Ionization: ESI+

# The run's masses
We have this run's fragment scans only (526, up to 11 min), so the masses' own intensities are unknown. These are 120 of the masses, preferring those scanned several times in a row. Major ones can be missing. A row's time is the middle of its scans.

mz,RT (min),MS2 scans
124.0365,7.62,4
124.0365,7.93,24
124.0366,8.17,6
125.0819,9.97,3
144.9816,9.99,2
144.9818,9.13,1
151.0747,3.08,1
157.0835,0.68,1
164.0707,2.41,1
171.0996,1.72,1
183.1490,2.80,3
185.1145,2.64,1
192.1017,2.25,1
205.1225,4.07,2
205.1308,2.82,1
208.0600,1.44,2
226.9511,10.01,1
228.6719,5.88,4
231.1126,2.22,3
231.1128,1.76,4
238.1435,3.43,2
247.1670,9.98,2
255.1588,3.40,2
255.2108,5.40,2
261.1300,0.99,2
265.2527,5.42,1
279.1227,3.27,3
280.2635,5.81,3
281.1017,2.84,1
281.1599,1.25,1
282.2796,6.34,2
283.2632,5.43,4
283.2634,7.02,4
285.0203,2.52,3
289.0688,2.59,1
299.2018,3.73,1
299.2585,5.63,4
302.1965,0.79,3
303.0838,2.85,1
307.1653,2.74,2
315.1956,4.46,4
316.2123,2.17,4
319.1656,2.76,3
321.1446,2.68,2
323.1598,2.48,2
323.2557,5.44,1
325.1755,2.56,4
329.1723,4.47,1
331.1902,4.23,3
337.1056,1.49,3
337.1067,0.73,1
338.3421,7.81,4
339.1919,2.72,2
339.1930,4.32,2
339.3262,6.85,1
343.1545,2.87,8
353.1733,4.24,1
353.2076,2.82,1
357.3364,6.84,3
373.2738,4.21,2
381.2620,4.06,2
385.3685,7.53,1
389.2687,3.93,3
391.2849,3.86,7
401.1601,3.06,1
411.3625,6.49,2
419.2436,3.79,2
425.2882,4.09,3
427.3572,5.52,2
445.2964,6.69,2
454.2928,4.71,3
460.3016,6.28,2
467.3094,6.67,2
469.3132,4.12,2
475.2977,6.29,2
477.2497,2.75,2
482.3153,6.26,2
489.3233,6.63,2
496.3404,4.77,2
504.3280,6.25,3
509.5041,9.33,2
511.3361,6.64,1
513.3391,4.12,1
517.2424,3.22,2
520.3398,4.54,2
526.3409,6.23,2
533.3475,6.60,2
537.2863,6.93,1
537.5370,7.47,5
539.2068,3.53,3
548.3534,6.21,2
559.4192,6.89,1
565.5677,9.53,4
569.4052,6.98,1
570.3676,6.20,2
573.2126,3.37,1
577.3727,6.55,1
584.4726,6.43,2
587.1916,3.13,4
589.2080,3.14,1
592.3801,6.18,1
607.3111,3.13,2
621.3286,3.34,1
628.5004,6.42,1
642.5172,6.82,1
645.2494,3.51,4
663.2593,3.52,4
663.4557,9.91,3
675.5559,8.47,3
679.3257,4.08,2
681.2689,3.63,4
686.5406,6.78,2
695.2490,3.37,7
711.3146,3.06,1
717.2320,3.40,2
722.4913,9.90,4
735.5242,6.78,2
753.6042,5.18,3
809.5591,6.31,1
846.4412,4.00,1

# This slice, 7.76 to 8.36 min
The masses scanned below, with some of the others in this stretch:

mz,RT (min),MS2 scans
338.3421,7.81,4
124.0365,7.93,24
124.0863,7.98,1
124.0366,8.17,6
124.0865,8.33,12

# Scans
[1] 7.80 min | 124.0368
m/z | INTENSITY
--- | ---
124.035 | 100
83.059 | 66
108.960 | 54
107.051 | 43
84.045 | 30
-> Best ion formula, uncertain: C4H7NNaO2+. A better scan would help confirm this.

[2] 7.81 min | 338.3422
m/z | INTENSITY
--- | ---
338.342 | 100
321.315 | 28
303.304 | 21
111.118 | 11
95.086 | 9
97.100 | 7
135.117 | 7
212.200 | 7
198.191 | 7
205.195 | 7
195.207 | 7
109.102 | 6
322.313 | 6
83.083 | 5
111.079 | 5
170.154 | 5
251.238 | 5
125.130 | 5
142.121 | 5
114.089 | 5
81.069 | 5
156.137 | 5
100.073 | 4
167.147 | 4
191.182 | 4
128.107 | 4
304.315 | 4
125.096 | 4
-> A weak lead: FA 22:1 amide, C22H43NO, [M+H]+.
Assigned peaks:
- 81.069 C6H9+
- 95.086 C7H11+
- 97.100 C7H13+
- 109.102 C8H13+
- 111.079 C7H11O+
- 125.096 C8H13O+
- 128.107 C7H14NO+
- 135.117 C10H15+
- 156.137 C9H18NO+
- 170.154 C10H20NO+
- 212.200 C13H26NO+
- 251.238 C17H31O+
- 303.304 C22H39+
- 321.315 C22H41O+
- 338.342 C22H44NO+ precursor

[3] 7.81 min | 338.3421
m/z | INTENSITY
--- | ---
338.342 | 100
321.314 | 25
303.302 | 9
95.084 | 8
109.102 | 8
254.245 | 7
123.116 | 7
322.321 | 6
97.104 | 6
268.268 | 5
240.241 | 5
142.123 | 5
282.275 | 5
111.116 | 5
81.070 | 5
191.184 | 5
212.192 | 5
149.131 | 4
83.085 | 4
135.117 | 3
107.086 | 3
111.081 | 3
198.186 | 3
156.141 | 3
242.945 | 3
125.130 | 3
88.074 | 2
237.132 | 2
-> A weak lead: FA 22:1 amide, C22H43NO, [M+H]+.
Assigned peaks:
- 81.070 C6H9+
- 83.085 C6H11+
- 107.086 C8H11+
- 109.102 C8H13+
- 111.081 C7H11O+
- 111.116 C8H15+
- 123.116 C9H15+
- 135.117 C10H15+
- 142.123 C8H16NO+
- 149.131 C11H17+
- 198.186 C12H24NO+
- 321.314 C22H41O+
- 338.342 C22H44NO+ precursor

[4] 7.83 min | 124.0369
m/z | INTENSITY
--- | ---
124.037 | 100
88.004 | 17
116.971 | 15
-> Best ion formula, uncertain: C4H7NNaO2+. A better scan would help confirm this.

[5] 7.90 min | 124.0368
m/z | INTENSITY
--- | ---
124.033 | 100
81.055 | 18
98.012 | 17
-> Best ion formula, uncertain: C4H7NNaO2+. A better scan would help confirm this.

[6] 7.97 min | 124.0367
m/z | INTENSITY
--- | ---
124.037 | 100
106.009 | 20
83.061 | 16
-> Best ion formula, uncertain: C4H7NNaO2+. A better scan would help confirm this.

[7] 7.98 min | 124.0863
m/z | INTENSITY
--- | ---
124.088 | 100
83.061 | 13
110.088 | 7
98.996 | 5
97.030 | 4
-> The ion is C6H10N3+. A better scan would help confirm this.

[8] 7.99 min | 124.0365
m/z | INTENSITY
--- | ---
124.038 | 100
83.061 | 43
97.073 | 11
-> Best ion formula, uncertain: C4H7NNaO2+. A better scan would help confirm this.

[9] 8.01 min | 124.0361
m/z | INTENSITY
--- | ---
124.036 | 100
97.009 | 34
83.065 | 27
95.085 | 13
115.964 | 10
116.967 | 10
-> Best ion formula, uncertain: C4H7NNaO2+. A better scan would help confirm this.

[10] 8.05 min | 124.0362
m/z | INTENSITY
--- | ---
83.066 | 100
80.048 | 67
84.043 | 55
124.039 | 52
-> Best ion formula, uncertain: C4H7NNaO2+. A better scan would help confirm this.

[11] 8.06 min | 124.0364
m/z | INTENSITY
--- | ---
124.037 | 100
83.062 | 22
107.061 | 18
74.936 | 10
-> Best ion formula, uncertain: C4H7NNaO2+. A better scan would help confirm this.

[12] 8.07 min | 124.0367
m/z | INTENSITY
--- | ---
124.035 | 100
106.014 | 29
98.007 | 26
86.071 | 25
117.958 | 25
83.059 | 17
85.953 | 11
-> Best ion formula, uncertain: C4H7NNaO2+. A better scan would help confirm this.

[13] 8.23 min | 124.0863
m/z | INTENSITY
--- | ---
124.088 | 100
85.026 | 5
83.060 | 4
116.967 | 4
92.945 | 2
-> The ion is C6H10N3+. A better scan would help confirm this.

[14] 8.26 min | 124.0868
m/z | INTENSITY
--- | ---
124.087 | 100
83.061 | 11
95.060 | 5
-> The ion is C6H10N3+. A better scan would help confirm this.
Assigned peaks:
- 83.061 C4H7N2+
- 95.060 C5H7N2+
- 124.087 C6H10N3+ precursor

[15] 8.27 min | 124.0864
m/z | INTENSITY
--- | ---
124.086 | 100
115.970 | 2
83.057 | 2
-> Best ion formula, uncertain: C6H10N3+. A better scan would help confirm this.

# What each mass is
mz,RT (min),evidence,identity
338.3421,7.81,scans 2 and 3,"tentatively FA 22:1 amide, C22H43NO [M+H]+, usually a lab contaminant"
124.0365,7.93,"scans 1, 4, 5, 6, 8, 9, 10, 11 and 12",tentatively C4H7NNaO2+
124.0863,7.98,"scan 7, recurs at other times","probably C6H10N3+ (perhaps background, or a peak's tail)"
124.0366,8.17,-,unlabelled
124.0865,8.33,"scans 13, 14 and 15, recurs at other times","probably C6H10N3+ (perhaps background, or a peak's tail)"